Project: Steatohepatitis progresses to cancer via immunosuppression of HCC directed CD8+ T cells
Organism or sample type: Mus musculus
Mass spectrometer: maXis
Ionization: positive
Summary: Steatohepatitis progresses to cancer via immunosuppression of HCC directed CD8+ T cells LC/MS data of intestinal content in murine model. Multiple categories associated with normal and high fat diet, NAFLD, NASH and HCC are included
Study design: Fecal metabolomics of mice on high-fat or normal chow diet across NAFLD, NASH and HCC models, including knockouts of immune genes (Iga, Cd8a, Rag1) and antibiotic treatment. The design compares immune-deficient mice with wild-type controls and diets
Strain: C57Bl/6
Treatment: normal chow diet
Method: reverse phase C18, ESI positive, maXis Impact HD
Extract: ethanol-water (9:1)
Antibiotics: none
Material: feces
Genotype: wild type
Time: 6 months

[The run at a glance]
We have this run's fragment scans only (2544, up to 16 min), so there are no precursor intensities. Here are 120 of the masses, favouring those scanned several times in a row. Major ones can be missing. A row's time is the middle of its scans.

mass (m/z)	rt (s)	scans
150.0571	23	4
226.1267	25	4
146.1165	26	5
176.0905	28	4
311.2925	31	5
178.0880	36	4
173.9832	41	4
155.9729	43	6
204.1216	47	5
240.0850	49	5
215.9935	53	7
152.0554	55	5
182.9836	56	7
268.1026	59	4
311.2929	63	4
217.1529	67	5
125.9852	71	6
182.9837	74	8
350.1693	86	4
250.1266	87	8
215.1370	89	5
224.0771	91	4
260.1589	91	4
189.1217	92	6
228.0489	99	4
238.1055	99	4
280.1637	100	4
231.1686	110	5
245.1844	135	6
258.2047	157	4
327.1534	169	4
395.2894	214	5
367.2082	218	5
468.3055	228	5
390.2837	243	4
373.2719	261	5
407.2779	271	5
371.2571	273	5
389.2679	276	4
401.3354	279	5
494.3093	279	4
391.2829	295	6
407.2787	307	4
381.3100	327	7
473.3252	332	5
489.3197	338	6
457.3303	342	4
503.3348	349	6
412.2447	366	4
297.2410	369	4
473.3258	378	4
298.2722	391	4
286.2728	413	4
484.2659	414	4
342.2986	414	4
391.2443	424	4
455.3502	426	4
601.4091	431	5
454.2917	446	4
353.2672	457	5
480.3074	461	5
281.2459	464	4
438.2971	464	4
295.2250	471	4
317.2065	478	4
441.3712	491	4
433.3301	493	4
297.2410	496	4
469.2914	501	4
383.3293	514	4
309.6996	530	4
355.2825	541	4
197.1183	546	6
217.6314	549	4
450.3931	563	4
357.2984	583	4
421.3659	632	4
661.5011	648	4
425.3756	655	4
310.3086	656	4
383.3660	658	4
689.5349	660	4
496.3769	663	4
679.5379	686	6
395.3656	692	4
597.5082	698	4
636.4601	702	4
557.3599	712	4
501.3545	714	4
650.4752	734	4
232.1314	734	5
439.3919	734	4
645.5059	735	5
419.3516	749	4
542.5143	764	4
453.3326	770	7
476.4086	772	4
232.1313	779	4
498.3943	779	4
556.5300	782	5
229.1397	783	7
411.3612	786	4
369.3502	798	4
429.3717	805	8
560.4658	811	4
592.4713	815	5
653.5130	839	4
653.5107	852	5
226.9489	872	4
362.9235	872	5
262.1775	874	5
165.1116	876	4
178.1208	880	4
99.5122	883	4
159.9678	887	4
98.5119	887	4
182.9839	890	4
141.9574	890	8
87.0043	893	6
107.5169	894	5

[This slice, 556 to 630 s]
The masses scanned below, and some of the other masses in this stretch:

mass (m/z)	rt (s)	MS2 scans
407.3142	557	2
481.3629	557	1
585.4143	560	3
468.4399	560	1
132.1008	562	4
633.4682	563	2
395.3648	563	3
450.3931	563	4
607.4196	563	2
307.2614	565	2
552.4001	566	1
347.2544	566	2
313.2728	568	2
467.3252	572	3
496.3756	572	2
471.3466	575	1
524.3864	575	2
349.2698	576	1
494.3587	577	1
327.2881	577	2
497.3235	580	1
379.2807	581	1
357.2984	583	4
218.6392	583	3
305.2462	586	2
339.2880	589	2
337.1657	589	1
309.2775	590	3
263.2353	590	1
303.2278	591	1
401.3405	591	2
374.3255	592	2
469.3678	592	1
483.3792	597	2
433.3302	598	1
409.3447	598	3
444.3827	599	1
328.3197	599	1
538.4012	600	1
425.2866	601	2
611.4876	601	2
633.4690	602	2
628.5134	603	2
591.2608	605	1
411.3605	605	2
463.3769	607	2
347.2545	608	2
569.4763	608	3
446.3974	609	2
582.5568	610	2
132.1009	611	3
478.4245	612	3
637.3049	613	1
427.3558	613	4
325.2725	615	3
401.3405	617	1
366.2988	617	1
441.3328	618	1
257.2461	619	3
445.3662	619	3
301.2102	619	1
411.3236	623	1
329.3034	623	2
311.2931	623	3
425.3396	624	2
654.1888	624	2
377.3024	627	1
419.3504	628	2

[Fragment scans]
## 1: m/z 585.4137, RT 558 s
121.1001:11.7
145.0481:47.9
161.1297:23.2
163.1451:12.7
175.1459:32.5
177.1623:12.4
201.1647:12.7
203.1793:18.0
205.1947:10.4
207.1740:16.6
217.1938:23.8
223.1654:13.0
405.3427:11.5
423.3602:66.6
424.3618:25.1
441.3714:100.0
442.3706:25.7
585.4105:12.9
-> Best ion formula, uncertain: C36H57O6+. (p = 0.86).
Peak formulas, by exact mass:
  121.1001: C9H13+
  145.0481: C6H9O4+
  175.1459: C13H19+
  177.1623: C13H21+
  203.1793: C15H23+
  205.1947: C15H25+
  207.1740: C14H23O+
  217.1938: C16H25+
  423.3602: C30H47O+
  441.3714: C30H49O2+
  585.4105: C36H57O6+ precursor

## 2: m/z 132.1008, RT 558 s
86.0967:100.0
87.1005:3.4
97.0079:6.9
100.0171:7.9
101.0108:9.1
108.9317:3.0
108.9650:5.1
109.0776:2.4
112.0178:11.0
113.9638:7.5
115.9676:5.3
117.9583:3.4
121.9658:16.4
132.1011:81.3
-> Likely formula C6H13NO2 ([M+H]+, ion C6H14NO2+). A better scan would help confirm this. (p = 0.92).
Peak formulas, by exact mass:
  86.0967: C5H12N+ (CH2O2 lost)
  132.1011: C6H14NO2+ precursor
Ranked candidates for C6H13NO2 [M+H]+:
  Leucine, CC(C)CC(N)C(=O)O: 0.44
  Isoleucine, CCC(C)C(N)C(=O)O: 0.07
  not listed: 0.49

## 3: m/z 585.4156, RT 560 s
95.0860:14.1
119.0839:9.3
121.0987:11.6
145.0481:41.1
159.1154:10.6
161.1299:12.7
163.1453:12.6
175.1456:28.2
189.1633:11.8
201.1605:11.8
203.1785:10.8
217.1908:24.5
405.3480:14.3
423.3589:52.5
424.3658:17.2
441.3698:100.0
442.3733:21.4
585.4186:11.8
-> Best ion formula, uncertain: C36H57O6+. (p = 0.86).
Peak formulas, by exact mass:
  95.0860: C7H11+
  119.0839: C9H11+
  145.0481: C6H9O4+
  159.1154: C12H15+
  189.1633: C14H21+
  203.1785: C15H23+
  405.3480: C30H45+
  423.3589: C30H47O+
  424.3658: C30H48O+•
  441.3698: C30H49O2+

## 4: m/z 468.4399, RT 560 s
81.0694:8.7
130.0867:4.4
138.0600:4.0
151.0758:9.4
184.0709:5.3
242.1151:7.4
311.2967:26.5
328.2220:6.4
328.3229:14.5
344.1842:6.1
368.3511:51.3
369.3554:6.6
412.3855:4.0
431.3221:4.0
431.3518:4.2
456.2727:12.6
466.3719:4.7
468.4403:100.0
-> Best ion formula, uncertain: C29H58NO3+.

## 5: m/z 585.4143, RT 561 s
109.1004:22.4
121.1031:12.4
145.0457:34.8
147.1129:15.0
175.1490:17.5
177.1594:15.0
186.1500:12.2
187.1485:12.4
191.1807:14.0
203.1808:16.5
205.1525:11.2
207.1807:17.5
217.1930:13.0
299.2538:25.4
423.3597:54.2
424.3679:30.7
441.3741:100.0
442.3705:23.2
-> Best ion formula, uncertain: C36H57O6+. A better scan would help confirm this.

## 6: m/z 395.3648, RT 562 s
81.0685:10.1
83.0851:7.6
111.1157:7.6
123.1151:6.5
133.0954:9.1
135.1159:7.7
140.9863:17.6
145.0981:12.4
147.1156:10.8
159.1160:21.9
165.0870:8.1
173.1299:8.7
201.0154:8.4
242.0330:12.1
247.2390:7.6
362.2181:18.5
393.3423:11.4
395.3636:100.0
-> Best ion formula, uncertain: C29H47+. The call may need more than this one scan.

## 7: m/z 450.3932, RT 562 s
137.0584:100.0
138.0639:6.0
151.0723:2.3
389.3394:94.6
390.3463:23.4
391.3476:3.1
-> Ranked ion formulas (unconfirmed): C28H52NO3+ 0.57. Top candidate: [M+H]+ of C28H51NO3. Under C28H52NO3+: fragment formulas: 389.3394 C26H45O2+, 137.0584 C8H9O2+.

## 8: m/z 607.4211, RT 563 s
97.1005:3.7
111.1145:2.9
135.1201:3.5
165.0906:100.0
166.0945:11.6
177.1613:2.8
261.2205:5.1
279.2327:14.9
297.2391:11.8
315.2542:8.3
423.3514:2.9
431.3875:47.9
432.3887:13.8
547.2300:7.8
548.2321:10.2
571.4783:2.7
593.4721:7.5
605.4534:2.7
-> Likely formula C35H58O8 ([M+H]+, ion C35H59O8+). (p = 0.84). Class: Prenol lipids.
Peak formulas, by exact mass:
  165.0906: C10H13O2+
  261.2205: C18H29O+
  297.2391: C18H33O3+
  431.3875: C29H51O2+

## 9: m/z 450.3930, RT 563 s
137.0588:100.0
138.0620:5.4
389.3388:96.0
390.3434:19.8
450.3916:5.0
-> Ranked ion formulas (unconfirmed): C28H52NO3+ 0.68. Top candidate: [M+H]+ of C28H51NO3. Under C28H52NO3+: fragment formulas: 389.3388 C26H45O2+, 137.0588 C8H9O2+.

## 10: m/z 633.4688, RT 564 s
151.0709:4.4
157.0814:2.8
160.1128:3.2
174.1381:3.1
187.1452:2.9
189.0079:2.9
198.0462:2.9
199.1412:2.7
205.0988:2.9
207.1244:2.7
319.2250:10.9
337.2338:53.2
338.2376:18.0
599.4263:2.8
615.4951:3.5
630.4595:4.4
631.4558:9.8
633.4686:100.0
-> Best ion formula, uncertain: C36H66NaO7+. A better scan would help confirm this. (p = 0.89).
Peak formulas, by exact mass:
  151.0709: C7H12NaO2+
  157.0814: C6H14NaO3+
  319.2250: C20H31O3+
  633.4686: C36H66NaO7+ precursor

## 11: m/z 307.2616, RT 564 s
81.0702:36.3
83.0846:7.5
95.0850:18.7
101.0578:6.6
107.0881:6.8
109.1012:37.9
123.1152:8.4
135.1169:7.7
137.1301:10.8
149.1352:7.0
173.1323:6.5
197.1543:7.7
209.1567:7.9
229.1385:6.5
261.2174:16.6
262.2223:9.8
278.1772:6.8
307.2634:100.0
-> Composition C20H35O2+; not identified further.

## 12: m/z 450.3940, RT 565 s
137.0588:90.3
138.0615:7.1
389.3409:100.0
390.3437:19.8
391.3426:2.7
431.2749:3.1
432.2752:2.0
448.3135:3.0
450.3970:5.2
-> Ranked ion formulas (unconfirmed): C28H52NO3+ 0.67. Top candidate: [M+H]+ of C28H51NO3. Under C28H52NO3+: assigned ions: 389.3409 C26H45O2+, 137.0588 C8H9O2+.

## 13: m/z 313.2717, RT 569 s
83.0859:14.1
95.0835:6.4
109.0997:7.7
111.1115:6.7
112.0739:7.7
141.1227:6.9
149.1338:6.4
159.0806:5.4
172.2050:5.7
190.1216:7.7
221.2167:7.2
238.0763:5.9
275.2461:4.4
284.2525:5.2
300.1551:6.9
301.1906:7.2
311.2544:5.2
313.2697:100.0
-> Best ion formula, uncertain: C19H37O3+.

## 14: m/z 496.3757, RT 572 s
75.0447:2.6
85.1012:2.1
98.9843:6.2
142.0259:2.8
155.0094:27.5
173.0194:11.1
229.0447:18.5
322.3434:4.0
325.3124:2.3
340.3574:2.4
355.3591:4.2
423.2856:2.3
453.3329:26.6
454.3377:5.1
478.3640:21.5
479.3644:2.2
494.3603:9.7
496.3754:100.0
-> Tentatively the lipid LPE O-20:0 (C25H54NO6P, [M+H]+). (p = 0.64).
Peak formulas, by exact mass:
  75.0447: C3H7O2+
  85.1012: C6H13+
  98.9843: H4O4P+
  142.0259: C2H9NO4P+
  155.0094: C3H8O5P+
  173.0194: C3H10O6P+
  322.3434: C22H44N+
  340.3574: C22H46NO+
  423.2856: C21H44O6P+ (C4H11N lost)
  453.3329: C23H50O6P+ (C2H5N lost)
  478.3640: C25H53NO5P+ (H2O lost)
  496.3754: C25H55NO6P+ precursor

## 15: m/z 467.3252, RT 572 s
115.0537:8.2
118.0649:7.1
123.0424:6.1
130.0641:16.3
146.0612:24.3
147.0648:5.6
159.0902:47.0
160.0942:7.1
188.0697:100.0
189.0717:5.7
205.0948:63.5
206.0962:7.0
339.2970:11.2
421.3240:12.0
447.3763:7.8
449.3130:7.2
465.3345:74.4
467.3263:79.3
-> Tentatively the lipid FA 18:2 amide of tryptophan (C29H42N2O3, [M+H]+). (p = 0.52).
Peak formulas, by exact mass:
  115.0537: C9H7+
  118.0649: C8H8N+
  123.0424: C7H7O2+
  130.0641: C9H8N+
  159.0902: C10H11N2+
  188.0697: C11H10NO2+
  205.0948: C11H13N2O2+
  449.3130: C29H41N2O2+ (H2O lost)
  467.3263: C29H43N2O3+ precursor

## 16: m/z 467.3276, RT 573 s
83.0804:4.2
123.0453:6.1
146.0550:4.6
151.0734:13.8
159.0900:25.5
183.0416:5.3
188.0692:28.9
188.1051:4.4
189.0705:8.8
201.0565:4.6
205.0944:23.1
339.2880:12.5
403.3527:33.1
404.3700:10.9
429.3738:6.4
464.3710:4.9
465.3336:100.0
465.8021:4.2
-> Composition C29H43N2O3+; not identified further. A better scan would help confirm this.

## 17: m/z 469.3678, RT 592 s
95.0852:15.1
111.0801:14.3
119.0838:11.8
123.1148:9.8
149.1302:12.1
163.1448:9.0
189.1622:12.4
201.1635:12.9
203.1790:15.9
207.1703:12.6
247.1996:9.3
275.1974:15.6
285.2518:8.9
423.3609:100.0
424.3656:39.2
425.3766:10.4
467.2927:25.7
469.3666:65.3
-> Best ion formula, uncertain: C31H49O3+. (p = 0.80).
Peak formulas, by exact mass:
  95.0852: C7H11+
  111.0801: C7H11O+
  119.0838: C9H11+
  123.1148: C9H15+
  189.1622: C14H21+
  201.1635: C15H21+
  203.1790: C15H23+
  275.1974: C18H27O2+
  423.3609: C30H47O+ (CH2O2 lost)
  425.3766: C30H49O+ (CO2 lost)
  469.3666: C31H49O3+ precursor

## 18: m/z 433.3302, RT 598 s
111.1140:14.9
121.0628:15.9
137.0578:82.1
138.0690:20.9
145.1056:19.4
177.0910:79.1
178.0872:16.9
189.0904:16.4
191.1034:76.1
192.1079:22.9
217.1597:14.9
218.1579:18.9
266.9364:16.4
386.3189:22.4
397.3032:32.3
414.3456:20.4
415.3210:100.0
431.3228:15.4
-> Composition C27H45O4+; not identified further.

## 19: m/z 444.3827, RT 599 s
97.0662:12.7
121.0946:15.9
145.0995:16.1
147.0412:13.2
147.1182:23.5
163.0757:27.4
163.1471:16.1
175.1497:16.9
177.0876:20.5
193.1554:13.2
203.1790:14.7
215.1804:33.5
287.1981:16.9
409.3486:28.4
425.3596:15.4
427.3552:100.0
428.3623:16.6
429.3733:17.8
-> Best ion formula, uncertain: C29H50NO2+.

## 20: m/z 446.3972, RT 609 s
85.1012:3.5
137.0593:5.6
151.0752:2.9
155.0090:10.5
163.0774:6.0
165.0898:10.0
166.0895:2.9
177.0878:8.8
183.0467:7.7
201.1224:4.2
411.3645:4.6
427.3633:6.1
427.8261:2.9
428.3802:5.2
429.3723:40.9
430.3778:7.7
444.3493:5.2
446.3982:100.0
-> Composition C29H52NO2+; not identified further.

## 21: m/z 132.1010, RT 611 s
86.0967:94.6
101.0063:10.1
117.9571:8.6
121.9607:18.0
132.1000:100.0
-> Likely formula C6H13NO2 ([M+H]+, ion C6H14NO2+). (p = 0.98).
Peak formulas, by exact mass:
  86.0967: C5H12N+ (CH2O2 lost)
  132.1000: C6H14NO2+ precursor

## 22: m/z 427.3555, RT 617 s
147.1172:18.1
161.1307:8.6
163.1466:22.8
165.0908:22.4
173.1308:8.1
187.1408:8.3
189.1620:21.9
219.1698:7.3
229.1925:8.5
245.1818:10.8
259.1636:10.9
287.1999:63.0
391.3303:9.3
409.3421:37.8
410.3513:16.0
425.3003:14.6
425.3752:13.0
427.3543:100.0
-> Composition C29H47O2+; not identified further. (p = 0.98).
Peak formulas, by exact mass:
  161.1307: C12H17+
  163.1466: C12H19+
  165.0908: C10H13O2+
  173.1308: C13H17+
  189.1620: C14H21+
  229.1925: C17H25+
  287.1999: C19H27O2+
  391.3303: C29H43+ (2 H2O lost)
  409.3421: C29H45O+ (H2O lost)
  410.3513: C29H46O+•
  427.3543: C29H47O2+ precursor

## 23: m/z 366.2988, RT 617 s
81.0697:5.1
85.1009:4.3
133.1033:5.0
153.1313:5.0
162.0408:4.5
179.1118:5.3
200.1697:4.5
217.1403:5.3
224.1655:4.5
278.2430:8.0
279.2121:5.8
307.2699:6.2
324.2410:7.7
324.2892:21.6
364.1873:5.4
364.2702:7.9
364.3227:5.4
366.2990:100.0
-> Composition C22H40NO3+; not identified further.

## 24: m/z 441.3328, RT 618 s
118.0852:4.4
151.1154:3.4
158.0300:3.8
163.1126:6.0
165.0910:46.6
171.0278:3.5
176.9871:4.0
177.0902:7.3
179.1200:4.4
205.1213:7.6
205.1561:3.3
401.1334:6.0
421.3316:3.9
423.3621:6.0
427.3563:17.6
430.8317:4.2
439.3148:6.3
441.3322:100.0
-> Best ion formula, uncertain: C29H45O3+. (p = 0.58).
Peak formulas, by exact mass:
  165.0910: C10H13O2+
  177.0902: C11H13O2+
  205.1213: C13H17O2+
  205.1561: C14H21O+
  441.3322: C29H45O3+ precursor

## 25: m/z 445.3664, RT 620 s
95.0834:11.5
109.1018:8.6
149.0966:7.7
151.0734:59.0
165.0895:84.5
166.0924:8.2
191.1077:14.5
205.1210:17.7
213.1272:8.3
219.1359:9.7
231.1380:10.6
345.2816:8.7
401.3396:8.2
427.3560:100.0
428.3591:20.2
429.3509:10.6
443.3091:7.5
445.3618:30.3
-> Composition C29H49O3+; not identified further. (p = 1.00). Class: Prenol lipids.
Peak formulas, by exact mass:
  151.0734: C9H11O2+
  165.0895: C10H13O2+
  205.1210: C13H17O2+
  213.1272: C15H17O+
  219.1359: C14H19O2+
  231.1380: C15H19O2+
  401.3396: C27H45O2+ (C2H4O lost)
  427.3560: C29H47O2+ (H2O lost)
  445.3618: C29H49O3+ precursor

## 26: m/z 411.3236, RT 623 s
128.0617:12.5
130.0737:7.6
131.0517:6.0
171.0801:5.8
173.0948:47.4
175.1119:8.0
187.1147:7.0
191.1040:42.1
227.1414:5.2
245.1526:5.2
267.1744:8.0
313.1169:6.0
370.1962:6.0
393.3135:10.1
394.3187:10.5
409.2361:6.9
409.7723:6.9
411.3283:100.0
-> Ranked ion formulas (unconfirmed): C28H43O2+ 0.90. Under C28H43O2+: assigned product ions: 393.3135 C28H41O+, 267.1744 C19H23O+, 245.1526 C16H21O2+, 227.1414 C16H19O+, 191.1040 C12H15O2+, 173.0948 C12H13O+, 171.0801 C12H11O+. Mass differences fit H2O to 393.3135.

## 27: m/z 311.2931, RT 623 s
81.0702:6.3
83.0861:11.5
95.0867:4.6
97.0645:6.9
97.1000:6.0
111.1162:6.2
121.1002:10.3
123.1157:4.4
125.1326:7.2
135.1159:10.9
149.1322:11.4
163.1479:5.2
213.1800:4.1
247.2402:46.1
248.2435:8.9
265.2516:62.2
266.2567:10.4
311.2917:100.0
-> FA 18:1 ethyl ester, C20H38O2, [M+H]+ (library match).
Peak formulas, by exact mass:
  81.0702: C6H9+
  83.0861: C6H11+
  97.0645: C6H9O+
  97.1000: C7H13+
  111.1162: C8H15+
  121.1002: C9H13+
  123.1157: C9H15+
  125.1326: C9H17+
  135.1159: C10H15+
  149.1322: C11H17+
  163.1479: C12H19+
  247.2402: C18H31+
  265.2516: C18H33O+ (C2H6O lost)
  311.2917: C20H39O2+ precursor

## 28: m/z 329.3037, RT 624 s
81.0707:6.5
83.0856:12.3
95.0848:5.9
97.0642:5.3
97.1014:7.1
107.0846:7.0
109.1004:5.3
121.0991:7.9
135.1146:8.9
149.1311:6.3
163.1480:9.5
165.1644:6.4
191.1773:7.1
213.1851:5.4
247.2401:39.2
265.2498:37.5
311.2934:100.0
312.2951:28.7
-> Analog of Methyl 12-hydroxyoctadecanoate (CCCCCCC(O)CCCCCCCCCCC(=O)OC); mass difference +14.0157, +CH2. That gives C20H40O3 ([M+H]+). Likely change: one more CH2 (methylated form or homolog). The formula is firmer than the structure.
Peak formulas, by exact mass:
  83.0856: C6H11+
  95.0848: C7H11+
  97.0642: C6H9O+
  97.1014: C7H13+
  107.0846: C8H11+
  109.1004: C8H13+
  149.1311: C11H17+
  163.1480: C12H19+
  247.2401: C18H31+
  265.2498: C18H33O+
  311.2934: C20H39O2+ (H2O lost)

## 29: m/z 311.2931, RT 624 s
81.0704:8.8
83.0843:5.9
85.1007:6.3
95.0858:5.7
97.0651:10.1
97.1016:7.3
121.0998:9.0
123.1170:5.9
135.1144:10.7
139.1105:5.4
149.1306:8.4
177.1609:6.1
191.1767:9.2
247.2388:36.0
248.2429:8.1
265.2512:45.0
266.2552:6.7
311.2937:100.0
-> Comes out with scan 28, and together they fit one molecule, C20H40O3, as [M+H]+ there and [M+H-H2O]+ here. The ion is then C20H39O2+.
Peak formulas, by exact mass:
  81.0704: C6H9+
  83.0843: C6H11+
  85.1007: C6H13+
  95.0858: C7H11+
  97.0651: C6H9O+
  97.1016: C7H13+
  121.0998: C9H13+
  123.1170: C9H15+
  139.1105: C9H15O+
  149.1306: C11H17+
  247.2388: C18H31+
  265.2512: C18H33O+ (C2H6O lost)
  311.2937: C20H39O2+ precursor

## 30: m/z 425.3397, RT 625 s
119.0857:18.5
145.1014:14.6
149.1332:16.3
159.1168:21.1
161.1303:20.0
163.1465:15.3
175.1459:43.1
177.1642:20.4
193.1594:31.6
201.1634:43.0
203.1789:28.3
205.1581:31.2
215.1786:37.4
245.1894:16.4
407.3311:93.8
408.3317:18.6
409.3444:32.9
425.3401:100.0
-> Composition C29H45O2+; not identified further. (p = 1.00).
Peak formulas, by exact mass:
  119.0857: C9H11+
  145.1014: C11H13+
  159.1168: C12H15+
  161.1303: C12H17+
  163.1465: C12H19+
  175.1459: C13H19+
  201.1634: C15H21+
  203.1789: C15H23+
  205.1581: C14H21O+
  215.1786: C16H23+
  245.1894: C17H25O+
  407.3311: C29H43O+ (H2O lost)
  425.3401: C29H45O2+ precursor

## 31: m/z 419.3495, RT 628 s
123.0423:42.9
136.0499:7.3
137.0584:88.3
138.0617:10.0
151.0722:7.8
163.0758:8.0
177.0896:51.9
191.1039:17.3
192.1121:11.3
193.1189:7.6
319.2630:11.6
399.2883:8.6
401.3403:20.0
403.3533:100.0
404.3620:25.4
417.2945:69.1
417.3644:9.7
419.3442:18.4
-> Best ion formula, uncertain: C27H47O3+. (p = 0.58).
Peak formulas, by exact mass:
  123.0423: C7H7O2+
  137.0584: C8H9O2+
  177.0896: C11H13O2+
  191.1039: C12H15O2+
  192.1121: C12H16O2+•
  319.2630: C21H35O2+
  401.3403: C27H45O2+ (H2O lost)
  419.3442: C27H47O3+ precursor
Ranked candidates for C27H46O3 [M+H]+:
  1-(3,5-dihydroxyphenyl)henicosan-2-one, CCCCCCCCCCCCCCCCCCCC(=O)Cc1cc(O)cc(O)c1: 0.09
  Cc1cc(O)cc2c1OC(C)(CCCC(C)CCCC(C)CCCC(C)CO)CC2: 0.05
  1-(3,4-dihydroxyphenyl)henicosan-4-one, CCCCCCCCCCCCCCCCCC(=O)CCCc1ccc(O)c(O)c1: 0.04
  not listed: 0.82

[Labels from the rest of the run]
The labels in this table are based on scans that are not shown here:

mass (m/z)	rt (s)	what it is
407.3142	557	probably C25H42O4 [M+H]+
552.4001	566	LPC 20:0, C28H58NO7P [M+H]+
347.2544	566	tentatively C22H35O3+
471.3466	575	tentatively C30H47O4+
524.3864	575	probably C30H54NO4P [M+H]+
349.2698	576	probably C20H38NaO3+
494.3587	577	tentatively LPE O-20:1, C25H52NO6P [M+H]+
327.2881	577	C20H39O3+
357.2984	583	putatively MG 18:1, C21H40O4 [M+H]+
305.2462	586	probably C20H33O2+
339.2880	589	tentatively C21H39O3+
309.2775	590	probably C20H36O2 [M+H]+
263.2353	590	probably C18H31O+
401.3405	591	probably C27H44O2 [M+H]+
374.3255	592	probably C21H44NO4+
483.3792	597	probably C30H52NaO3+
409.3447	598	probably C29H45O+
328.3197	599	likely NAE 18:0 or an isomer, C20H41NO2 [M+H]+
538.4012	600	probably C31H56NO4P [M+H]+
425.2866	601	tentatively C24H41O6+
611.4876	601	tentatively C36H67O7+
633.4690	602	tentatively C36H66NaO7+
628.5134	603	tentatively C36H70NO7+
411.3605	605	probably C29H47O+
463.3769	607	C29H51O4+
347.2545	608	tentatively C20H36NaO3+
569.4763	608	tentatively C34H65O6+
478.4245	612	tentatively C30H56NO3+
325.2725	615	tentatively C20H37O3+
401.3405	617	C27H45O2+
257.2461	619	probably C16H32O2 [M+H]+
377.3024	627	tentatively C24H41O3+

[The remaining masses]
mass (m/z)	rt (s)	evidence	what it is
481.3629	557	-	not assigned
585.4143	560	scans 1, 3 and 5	tentatively C36H57O6+
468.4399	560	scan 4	tentatively C29H58NO3+
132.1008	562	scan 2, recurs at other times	probably C6H13NO2 [M+H]+ (perhaps background, or a peak's tail)
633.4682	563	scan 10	tentatively C36H66NaO7+
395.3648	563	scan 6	tentatively C29H47+
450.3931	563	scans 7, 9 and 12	not assigned
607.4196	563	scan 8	probably C35H58O8 [M+H]+
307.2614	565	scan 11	probably C20H35O2+
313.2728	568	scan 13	tentatively C19H37O3+
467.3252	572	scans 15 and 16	tentatively FA 18:2 amide of tryptophan, C29H42N2O3 [M+H]+
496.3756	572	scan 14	tentatively LPE O-20:0, C25H54NO6P [M+H]+
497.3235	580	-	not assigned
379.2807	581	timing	probably [M+Na]+ of the molecule that gives 357.2984 (putatively MG 18:1)
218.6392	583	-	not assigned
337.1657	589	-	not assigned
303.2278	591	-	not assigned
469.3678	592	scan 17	tentatively C31H49O3+
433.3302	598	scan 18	probably C27H45O4+
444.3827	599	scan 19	tentatively C29H50NO2+
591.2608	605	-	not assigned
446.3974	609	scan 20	probably C29H52NO2+
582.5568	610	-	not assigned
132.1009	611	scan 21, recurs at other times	probably C6H13NO2 [M+H]+ (perhaps background, or a peak's tail)
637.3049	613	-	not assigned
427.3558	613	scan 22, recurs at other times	C29H47O2+ (perhaps background, or a peak's tail)
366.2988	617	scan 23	probably C22H40NO3+
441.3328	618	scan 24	tentatively C29H45O3+
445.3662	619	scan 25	C29H49O3+
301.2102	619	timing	probably [M+2Na-H]+ of the molecule that gives 257.2461 (C16H32O2)
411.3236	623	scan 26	not assigned
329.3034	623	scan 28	probably C20H40O3 [M+H]+
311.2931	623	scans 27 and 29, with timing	putatively FA 18:1 ethyl ester, C20H38O2 [M+H]+, though it may just be [M+H-H2O]+ of the molecule that gives 329.3034 (C20H40O3)
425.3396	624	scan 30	C29H45O2+
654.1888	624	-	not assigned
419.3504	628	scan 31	tentatively C27H47O3+

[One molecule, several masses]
- At 583 s, 2 masses probably come from one molecule, putatively MG 18:1 (C21H40O4): 357.2984 [M+H]+ and 379.2807 [M+Na]+.
- At 619 s, 2 masses probably come from one molecule, C16H32O2: 257.2461 [M+H]+ and 301.2102 [M+2Na-H]+.